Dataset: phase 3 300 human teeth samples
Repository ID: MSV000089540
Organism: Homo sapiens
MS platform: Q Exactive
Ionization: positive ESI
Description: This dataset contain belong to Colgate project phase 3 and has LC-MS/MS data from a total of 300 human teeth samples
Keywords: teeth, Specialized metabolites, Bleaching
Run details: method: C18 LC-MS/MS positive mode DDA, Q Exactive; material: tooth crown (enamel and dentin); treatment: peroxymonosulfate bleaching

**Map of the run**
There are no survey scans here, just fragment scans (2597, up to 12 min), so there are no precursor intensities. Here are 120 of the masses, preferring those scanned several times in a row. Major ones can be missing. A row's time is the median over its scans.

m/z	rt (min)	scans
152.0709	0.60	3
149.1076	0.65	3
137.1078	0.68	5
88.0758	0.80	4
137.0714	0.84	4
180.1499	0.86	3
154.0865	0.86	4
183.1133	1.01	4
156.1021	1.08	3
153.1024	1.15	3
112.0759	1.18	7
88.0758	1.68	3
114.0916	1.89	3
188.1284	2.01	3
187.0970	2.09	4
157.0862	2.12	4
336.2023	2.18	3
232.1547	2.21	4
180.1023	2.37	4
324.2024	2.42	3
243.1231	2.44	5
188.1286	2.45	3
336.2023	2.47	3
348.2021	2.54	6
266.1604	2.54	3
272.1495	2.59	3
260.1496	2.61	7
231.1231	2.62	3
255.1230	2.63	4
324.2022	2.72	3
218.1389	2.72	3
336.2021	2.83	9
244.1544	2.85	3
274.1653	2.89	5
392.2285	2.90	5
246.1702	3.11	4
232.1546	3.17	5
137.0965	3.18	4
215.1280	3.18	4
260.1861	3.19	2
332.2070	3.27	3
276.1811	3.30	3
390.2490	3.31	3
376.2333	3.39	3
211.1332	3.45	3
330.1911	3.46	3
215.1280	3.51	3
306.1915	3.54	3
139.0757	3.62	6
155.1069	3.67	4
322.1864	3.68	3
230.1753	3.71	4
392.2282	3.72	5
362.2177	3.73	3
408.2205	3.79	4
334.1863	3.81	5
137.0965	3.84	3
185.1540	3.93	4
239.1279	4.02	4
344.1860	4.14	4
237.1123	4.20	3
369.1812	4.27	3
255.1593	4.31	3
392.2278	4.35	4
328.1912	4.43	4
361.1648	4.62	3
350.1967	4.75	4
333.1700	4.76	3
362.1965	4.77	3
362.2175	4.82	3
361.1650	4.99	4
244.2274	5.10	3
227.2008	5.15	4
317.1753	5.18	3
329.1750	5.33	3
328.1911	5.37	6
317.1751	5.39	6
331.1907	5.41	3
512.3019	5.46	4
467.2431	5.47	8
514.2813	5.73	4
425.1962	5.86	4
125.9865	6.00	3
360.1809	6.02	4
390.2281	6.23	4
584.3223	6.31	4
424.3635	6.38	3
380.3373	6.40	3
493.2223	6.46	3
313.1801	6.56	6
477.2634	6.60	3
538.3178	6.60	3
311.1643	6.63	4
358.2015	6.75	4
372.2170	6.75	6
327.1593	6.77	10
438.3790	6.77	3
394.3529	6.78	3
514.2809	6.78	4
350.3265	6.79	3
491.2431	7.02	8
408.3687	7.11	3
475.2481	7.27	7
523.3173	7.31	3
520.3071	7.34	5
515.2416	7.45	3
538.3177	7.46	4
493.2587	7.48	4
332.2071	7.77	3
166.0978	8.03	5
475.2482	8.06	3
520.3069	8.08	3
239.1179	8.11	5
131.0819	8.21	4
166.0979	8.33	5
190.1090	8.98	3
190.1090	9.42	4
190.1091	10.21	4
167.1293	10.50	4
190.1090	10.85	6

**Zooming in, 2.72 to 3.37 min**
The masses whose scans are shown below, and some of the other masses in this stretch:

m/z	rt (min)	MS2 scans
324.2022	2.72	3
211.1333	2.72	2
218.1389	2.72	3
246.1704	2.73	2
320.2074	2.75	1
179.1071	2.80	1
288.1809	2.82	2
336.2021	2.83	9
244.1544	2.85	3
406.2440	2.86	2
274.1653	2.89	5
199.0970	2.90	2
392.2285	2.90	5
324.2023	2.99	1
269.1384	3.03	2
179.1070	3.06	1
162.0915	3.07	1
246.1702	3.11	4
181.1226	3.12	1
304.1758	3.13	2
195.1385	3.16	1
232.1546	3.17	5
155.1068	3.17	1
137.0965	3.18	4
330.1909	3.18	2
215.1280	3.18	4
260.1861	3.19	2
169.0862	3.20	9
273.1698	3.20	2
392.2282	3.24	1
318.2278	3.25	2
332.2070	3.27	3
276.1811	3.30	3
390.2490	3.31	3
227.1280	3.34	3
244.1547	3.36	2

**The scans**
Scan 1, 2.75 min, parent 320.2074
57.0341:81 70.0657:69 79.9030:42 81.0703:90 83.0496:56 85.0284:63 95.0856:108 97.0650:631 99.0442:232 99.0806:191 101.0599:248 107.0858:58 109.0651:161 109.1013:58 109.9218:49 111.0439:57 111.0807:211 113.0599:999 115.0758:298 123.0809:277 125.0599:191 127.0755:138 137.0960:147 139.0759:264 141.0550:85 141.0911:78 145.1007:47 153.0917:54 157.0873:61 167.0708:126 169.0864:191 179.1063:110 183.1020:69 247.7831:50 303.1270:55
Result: Ion C15H30NO6+, likely [M+NH4]+ of C15H26O6; structure open. Estimated probability 0.71.
Annotated peaks: 169.0864 C9H13O3+ | 167.0708 C9H11O3+ | 153.0917 C9H13O2+ | 145.1007 C11H13+ | 141.0911 C8H13O2+ | 141.0550 C7H9O3+ | 139.0759 C8H11O2+ | 137.0960 C9H13O+ | 127.0755 C7H11O2+ | 125.0599 C7H9O2+ | 115.0758 C6H11O2+ | 113.0599 C6H9O2+ | 111.0807 C7H11O+ | 111.0439 C6H7O2+ | 109.1013 C8H13+ | 109.0651 C7H9O+ | 107.0858 C8H11+ | 101.0599 C5H9O2+ | 99.0806 C6H11O+ | 99.0442 C5H7O2+ | 97.0650 C6H9O+ | 95.0856 C7H11+ | 85.0284 C4H5O2+ | 83.0496 C5H7O+ | 81.0703 C6H9+ | 57.0341 C3H5O+

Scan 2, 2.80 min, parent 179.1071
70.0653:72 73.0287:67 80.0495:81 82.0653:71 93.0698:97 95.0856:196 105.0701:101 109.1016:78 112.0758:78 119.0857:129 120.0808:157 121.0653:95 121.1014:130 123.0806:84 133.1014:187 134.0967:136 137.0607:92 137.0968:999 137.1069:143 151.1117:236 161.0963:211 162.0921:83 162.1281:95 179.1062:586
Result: Mass differences fit H2O to 161.0963, CO to 151.1117, C2H2O to 137.0968, CH2O2 to 133.1014. Ranked ion formulas (unconfirmed): C11H15O2+ 0.89. Assuming C11H15O2+: assigned product ions: 161.0963 C11H13O+, 151.1117 C10H15O+, 137.0968 C9H13O+, 137.0607 C8H9O2+, 133.1014 C10H13+, 121.1014 C9H13+, 121.0653 C8H9O+, 119.0857 C9H11+, 109.1016 C8H13+, 105.0701 C8H9+, 95.0856 C7H11+, 93.0698 C7H9+, 73.0287 C3H5O2+.

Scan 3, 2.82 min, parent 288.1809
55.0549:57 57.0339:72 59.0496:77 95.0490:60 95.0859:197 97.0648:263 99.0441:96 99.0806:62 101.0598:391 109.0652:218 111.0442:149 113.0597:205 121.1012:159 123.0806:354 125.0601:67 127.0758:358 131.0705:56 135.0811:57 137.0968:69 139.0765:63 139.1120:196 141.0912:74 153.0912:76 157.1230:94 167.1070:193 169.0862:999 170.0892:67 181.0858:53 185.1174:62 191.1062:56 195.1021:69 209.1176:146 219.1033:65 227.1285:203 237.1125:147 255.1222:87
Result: Ion C14H26NO5+, likely [M+NH4]+ of C14H22O5; structure open. Estimated probability 0.76.
Annotated peaks: 227.1285 C12H19O4+ | 209.1176 C12H17O3+ | 195.1021 C11H15O3+ | 191.1062 C12H15O2+ | 185.1174 C10H17O3+ | 169.0862 C9H13O3+ | 167.1070 C10H15O2+ | 157.1230 C9H17O2+ | 153.0912 C9H13O2+ | 141.0912 C8H13O2+ | 139.1120 C9H15O+ | 139.0765 C8H11O2+ | 137.0968 C9H13O+ | 135.0811 C9H11O+ | 131.0705 C6H11O3+ | 127.0758 C7H11O2+ | 125.0601 C7H9O2+ | 121.1012 C9H13+ | 113.0597 C6H9O2+ | 111.0442 C6H7O2+ | 109.0652 C7H9O+ | 101.0598 C5H9O2+ | 99.0806 C6H11O+ | 99.0441 C5H7O2+ | 97.0648 C6H9O+ | 95.0859 C7H11+ | 95.0490 C6H7O+ | 59.0496 C3H7O+ | 57.0339 C3H5O+ | 55.0549 C4H7+

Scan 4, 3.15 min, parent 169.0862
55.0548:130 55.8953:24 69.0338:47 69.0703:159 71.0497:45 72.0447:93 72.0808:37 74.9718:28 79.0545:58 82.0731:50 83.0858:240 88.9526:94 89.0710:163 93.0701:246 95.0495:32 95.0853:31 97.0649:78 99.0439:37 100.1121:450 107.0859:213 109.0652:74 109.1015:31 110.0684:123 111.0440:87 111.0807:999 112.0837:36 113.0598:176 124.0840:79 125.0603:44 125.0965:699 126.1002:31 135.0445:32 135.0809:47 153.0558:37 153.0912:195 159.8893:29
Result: Ion formula C9H13O3+; adduct and structure open. Estimated probability 1.00.
Annotated peaks: 125.0965 C8H13O+ | 125.0603 C7H9O2+ | 113.0598 C6H9O2+ | 111.0807 C7H11O+ | 111.0440 C6H7O2+ | 109.0652 C7H9O+ | 107.0859 C8H11+ | 97.0649 C6H9O+ | 93.0701 C7H9+ | 83.0858 C6H11+ | 79.0545 C6H7+ | 71.0497 C4H7O+ | 69.0703 C5H9+ | 69.0338 C4H5O+ | 55.0548 C4H7+

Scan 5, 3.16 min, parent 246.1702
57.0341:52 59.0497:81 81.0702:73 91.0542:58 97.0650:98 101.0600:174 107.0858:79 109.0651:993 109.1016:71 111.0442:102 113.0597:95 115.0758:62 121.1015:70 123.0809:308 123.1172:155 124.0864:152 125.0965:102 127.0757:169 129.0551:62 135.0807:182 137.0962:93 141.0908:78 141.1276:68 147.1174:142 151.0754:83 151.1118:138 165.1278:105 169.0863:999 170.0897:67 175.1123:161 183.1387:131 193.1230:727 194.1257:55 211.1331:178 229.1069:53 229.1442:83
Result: Ion formula C12H24NO4+; adduct and structure open. Estimated probability 1.00.
Annotated peaks: 229.1442 C12H21O4+ | 211.1331 C12H19O3+ | 193.1230 C12H17O2+ | 183.1387 C11H19O2+ | 175.1123 C12H15O+ | 169.0863 C9H13O3+ | 165.1278 C11H17O+ | 151.1118 C10H15O+ | 151.0754 C9H11O2+ | 147.1174 C11H15+ | 141.1276 C9H17O+ | 141.0908 C8H13O2+ | 137.0962 C9H13O+ | 135.0807 C9H11O+ | 129.0551 C6H9O3+ | 127.0757 C7H11O2+ | 125.0965 C8H13O+ | 123.1172 C9H15+ | 121.1015 C9H13+ | 115.0758 C6H11O2+ | 113.0597 C6H9O2+ | 111.0442 C6H7O2+ | 109.1016 C8H13+ | 109.0651 C7H9O+ | 107.0858 C8H11+ | 101.0600 C5H9O2+ | 97.0650 C6H9O+ | 91.0542 C7H7+ | 81.0702 C6H9+ | 59.0497 C3H7O+ | 57.0341 C3H5O+

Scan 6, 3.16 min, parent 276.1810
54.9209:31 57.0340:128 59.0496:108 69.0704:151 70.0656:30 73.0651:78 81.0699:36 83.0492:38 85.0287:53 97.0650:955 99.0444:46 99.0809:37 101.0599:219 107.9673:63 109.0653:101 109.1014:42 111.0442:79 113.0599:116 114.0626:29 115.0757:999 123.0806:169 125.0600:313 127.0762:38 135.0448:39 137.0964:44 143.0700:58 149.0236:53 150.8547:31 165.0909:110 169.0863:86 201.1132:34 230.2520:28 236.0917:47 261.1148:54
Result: Ion C13H26NO5+, likely [M+NH4]+ of C13H22O5; structure open. Estimated probability 0.94.
Annotated peaks: 165.0909 C10H13O2+ | 143.0700 C7H11O3+ | 137.0964 C9H13O+ | 125.0600 C7H9O2+ | 115.0757 C6H11O2+ | 113.0599 C6H9O2+ | 111.0442 C6H7O2+ | 109.1014 C8H13+ | 109.0653 C7H9O+ | 101.0599 C5H9O2+ | 99.0444 C5H7O2+ | 97.0650 C6H9O+ | 85.0287 C4H5O2+ | 73.0651 C4H9O+ | 69.0704 C5H9+ | 59.0496 C3H7O+ | 57.0340 C3H5O+

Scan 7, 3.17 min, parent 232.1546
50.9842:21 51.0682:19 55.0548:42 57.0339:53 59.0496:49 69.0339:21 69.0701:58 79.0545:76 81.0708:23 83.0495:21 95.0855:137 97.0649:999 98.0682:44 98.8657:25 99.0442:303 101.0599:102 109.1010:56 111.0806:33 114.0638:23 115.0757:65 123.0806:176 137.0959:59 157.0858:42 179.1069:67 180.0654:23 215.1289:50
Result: Ion formula C11H22NO4+; adduct and structure open. Estimated probability 1.00.
Annotated peaks: 215.1289 C11H19O4+ | 179.1069 C11H15O2+ | 157.0858 C8H13O3+ | 137.0959 C9H13O+ | 115.0757 C6H11O2+ | 109.1010 C8H13+ | 101.0599 C5H9O2+ | 99.0442 C5H7O2+ | 97.0649 C6H9O+ | 95.0855 C7H11+ | 79.0545 C6H7+ | 69.0701 C5H9+ | 59.0496 C3H7O+ | 57.0339 C3H5O+ | 55.0548 C4H7+

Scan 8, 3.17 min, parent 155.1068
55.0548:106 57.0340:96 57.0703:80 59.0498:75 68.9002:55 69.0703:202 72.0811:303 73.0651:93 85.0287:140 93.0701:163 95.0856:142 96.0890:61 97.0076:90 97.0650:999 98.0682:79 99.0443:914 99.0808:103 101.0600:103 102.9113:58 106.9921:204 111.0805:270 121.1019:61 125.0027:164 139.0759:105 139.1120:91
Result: Ion C9H15O2+, likely [M+H]+ of C9H14O2; structure open. Estimated probability 0.96.
Annotated peaks: 139.0759 C8H11O2+ | 111.0805 C7H11O+ | 101.0600 C5H9O2+ | 99.0808 C6H11O+ | 99.0443 C5H7O2+ | 97.0650 C6H9O+ | 95.0856 C7H11+ | 93.0701 C7H9+ | 85.0287 C4H5O2+ | 73.0651 C4H9O+ | 69.0703 C5H9+ | 59.0498 C3H7O+ | 57.0703 C4H9+ | 57.0340 C3H5O+ | 55.0548 C4H7+

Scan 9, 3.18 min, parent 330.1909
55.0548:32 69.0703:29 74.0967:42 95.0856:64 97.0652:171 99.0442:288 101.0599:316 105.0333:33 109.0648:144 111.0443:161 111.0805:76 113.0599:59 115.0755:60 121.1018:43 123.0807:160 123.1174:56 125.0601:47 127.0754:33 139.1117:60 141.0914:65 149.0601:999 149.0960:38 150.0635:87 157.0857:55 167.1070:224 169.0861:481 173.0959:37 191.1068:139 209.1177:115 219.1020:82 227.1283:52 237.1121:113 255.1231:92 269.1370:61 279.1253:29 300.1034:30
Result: Ion C16H28NO6+, likely [M+NH4]+ of C16H24O6; structure open. Estimated probability 0.94.
Possible structures for C16H24O6 [M+NH4]+ (probability): 2-[2-[2-(2-methoxyethoxy)ethoxy]ethoxy]ethyl benzoate, COCCOCCOCCOCCOC(=O)c1ccccc1: 0.47 | other: 0.53
Annotated peaks: 255.1231 C13H19O5+ | 237.1121 C13H17O4+ | 227.1283 C12H19O4+ | 219.1020 C13H15O3+ | 209.1177 C12H17O3+ | 169.0861 C9H13O3+ | 167.1070 C10H15O2+ | 157.0857 C8H13O3+ | 149.0601 C9H9O2+ | 141.0914 C8H13O2+ | 139.1117 C9H15O+ | 125.0601 C7H9O2+ | 123.1174 C9H15+ | 121.1018 C9H13+ | 115.0755 C6H11O2+ | 113.0599 C6H9O2+ | 111.0805 C7H11O+ | 111.0443 C6H7O2+ | 109.0648 C7H9O+ | 101.0599 C5H9O2+ | 99.0442 C5H7O2+ | 97.0652 C6H9O+ | 95.0856 C7H11+

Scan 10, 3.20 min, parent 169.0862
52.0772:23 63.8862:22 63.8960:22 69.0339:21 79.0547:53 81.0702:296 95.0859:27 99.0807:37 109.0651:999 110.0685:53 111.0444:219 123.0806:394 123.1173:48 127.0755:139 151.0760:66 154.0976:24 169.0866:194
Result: Ion formula C9H13O3+; adduct and structure open. Estimated probability 1.00.
Annotated peaks: 169.0866 precursor | 151.0760 C9H11O2+ | 127.0755 C7H11O2+ | 111.0444 C6H7O2+ | 109.0651 C7H9O+ | 81.0702 C6H9+ | 79.0547 C6H7+

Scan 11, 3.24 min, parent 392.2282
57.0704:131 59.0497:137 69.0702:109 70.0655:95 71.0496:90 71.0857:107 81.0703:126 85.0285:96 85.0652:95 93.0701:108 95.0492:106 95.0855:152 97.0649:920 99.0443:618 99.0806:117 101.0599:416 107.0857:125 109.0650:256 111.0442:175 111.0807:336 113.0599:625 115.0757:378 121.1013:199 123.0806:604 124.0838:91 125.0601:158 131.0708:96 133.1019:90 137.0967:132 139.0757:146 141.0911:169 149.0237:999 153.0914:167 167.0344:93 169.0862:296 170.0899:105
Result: Ion C18H34NO8+, likely [M+NH4]+ of C18H30O8; structure open. Estimated probability 0.97.
Annotated peaks: 169.0862 C9H13O3+ | 167.0344 C8H7O4+ | 153.0914 C9H13O2+ | 149.0237 C8H5O3+ | 141.0911 C8H13O2+ | 139.0757 C8H11O2+ | 137.0967 C9H13O+ | 133.1019 C10H13+ | 131.0708 C6H11O3+ | 125.0601 C7H9O2+ | 121.1013 C9H13+ | 115.0757 C6H11O2+ | 113.0599 C6H9O2+ | 111.0807 C7H11O+ | 111.0442 C6H7O2+ | 109.0650 C7H9O+ | 107.0857 C8H11+ | 101.0599 C5H9O2+ | 99.0806 C6H11O+ | 99.0443 C5H7O2+ | 97.0649 C6H9O+ | 95.0855 C7H11+ | 95.0492 C6H7O+ | 93.0701 C7H9+ | 85.0652 C5H9O+ | 85.0285 C4H5O2+ | 81.0703 C6H9+ | 71.0857 C5H11+ | 71.0496 C4H7O+ | 69.0702 C5H9+ | 59.0497 C3H7O+ | 57.0704 C4H9+

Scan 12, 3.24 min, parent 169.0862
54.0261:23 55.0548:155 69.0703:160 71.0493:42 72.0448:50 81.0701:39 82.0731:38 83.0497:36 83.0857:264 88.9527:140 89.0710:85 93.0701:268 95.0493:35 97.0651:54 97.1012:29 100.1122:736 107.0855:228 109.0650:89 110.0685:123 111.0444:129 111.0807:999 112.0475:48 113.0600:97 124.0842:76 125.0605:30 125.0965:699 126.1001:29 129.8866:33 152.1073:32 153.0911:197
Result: Ion formula C9H13O3+; adduct and structure open. Estimated probability 1.00.
Annotated peaks: 125.0965 C8H13O+ | 113.0600 C6H9O2+ | 111.0807 C7H11O+ | 111.0444 C6H7O2+ | 109.0650 C7H9O+ | 107.0855 C8H11+ | 97.0651 C6H9O+ | 93.0701 C7H9+ | 83.0857 C6H11+ | 71.0493 C4H7O+ | 69.0703 C5H9+ | 55.0548 C4H7+

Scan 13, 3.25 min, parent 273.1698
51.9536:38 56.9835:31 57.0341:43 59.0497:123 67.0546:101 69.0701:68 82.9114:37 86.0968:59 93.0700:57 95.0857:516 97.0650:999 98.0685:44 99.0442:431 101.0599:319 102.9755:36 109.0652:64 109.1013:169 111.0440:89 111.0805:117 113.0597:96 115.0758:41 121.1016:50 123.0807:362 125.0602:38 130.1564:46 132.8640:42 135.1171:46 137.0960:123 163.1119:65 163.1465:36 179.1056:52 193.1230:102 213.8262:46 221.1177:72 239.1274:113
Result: Ion formula C14H25O5+; adduct and structure open. Estimated probability 0.95.
Annotated peaks: 239.1274 C13H19O4+ | 221.1177 C13H17O3+ | 193.1230 C12H17O2+ | 163.1119 C11H15O+ | 137.0960 C9H13O+ | 135.1171 C10H15+ | 121.1016 C9H13+ | 115.0758 C6H11O2+ | 113.0597 C6H9O2+ | 111.0805 C7H11O+ | 111.0440 C6H7O2+ | 109.1013 C8H13+ | 109.0652 C7H9O+ | 101.0599 C5H9O2+ | 99.0442 C5H7O2+ | 97.0650 C6H9O+ | 95.0857 C7H11+ | 93.0700 C7H9+ | 69.0701 C5H9+ | 67.0546 C5H7+ | 59.0497 C3H7O+ | 57.0341 C3H5O+

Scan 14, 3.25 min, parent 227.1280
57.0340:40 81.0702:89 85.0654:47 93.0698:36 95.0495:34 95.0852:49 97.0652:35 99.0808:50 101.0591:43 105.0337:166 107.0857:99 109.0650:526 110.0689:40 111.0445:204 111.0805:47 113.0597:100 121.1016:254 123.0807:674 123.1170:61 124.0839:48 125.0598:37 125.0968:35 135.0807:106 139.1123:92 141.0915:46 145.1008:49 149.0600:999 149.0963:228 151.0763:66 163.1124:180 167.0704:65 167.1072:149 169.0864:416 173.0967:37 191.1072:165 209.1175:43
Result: Ion formula C12H19O4+; adduct and structure open. Estimated probability 1.00.
Annotated peaks: 209.1175 C12H17O3+ | 191.1072 C12H15O2+ | 169.0864 C9H13O3+ | 167.1072 C10H15O2+ | 167.0704 C9H11O3+ | 163.1124 C11H15O+ | 151.0763 C9H11O2+ | 149.0963 C10H13O+ | 149.0600 C9H9O2+ | 145.1008 C11H13+ | 141.0915 C8H13O2+ | 139.1123 C9H15O+ | 135.0807 C9H11O+ | 123.1170 C9H15+ | 121.1016 C9H13+ | 113.0597 C6H9O2+ | 111.0805 C7H11O+ | 111.0445 C6H7O2+ | 109.0650 C7H9O+ | 107.0857 C8H11+ | 105.0337 C7H5O+ | 101.0591 C5H9O2+ | 99.0808 C6H11O+ | 95.0852 C7H11+ | 85.0654 C5H9O+ | 81.0702 C6H9+

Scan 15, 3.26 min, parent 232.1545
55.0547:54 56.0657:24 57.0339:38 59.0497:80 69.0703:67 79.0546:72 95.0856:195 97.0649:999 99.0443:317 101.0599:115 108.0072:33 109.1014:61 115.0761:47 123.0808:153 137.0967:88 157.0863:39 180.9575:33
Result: Ion formula C11H22NO4+; adduct and structure open. Estimated probability 1.00.
Annotated peaks: 137.0967 C9H13O+ | 115.0761 C6H11O2+ | 109.1014 C8H13+ | 101.0599 C5H9O2+ | 99.0443 C5H7O2+ | 97.0649 C6H9O+ | 95.0856 C7H11+ | 79.0546 C6H7+ | 69.0703 C5H9+ | 59.0497 C3H7O+ | 55.0547 C4H7+

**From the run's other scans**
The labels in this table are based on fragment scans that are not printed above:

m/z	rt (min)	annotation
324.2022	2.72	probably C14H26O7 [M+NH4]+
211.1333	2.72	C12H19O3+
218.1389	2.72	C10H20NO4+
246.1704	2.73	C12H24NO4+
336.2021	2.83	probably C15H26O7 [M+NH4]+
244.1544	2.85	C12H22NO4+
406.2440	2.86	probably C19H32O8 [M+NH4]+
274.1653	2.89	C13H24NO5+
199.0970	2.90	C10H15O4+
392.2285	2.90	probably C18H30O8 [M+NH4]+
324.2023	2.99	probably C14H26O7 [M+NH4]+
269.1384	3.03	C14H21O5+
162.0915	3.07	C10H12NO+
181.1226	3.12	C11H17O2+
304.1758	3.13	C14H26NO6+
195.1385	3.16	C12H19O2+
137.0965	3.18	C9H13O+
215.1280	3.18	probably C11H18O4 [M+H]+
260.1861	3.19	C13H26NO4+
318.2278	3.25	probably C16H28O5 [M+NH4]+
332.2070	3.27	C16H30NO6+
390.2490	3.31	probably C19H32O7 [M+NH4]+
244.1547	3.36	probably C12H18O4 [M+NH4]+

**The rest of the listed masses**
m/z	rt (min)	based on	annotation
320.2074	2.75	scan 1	probably C15H26O6 [M+NH4]+
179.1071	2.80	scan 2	not assigned
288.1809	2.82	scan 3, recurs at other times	probably C14H22O5 [M+NH4]+ (perhaps background, or a peak's tail)
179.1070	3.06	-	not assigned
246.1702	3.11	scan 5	C12H24NO4+
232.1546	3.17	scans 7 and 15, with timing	probably [M+NH4]+ of the molecule that gives 215.1280 (C11H18O4)
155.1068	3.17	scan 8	probably C9H14O2 [M+H]+
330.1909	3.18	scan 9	probably C16H24O6 [M+NH4]+
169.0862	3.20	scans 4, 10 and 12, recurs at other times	C9H13O3+ (perhaps background, or a peak's tail)
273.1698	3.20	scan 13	C14H25O5+
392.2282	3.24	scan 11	probably C18H30O8 [M+NH4]+
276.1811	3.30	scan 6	probably C13H22O5 [M+NH4]+
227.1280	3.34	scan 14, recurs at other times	C12H19O4+ (perhaps background, or a peak's tail)

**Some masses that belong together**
- At 3.18 min, 2 masses probably come from one molecule, C11H18O4: 215.1280 [M+H]+ and 232.1546 [M+NH4]+.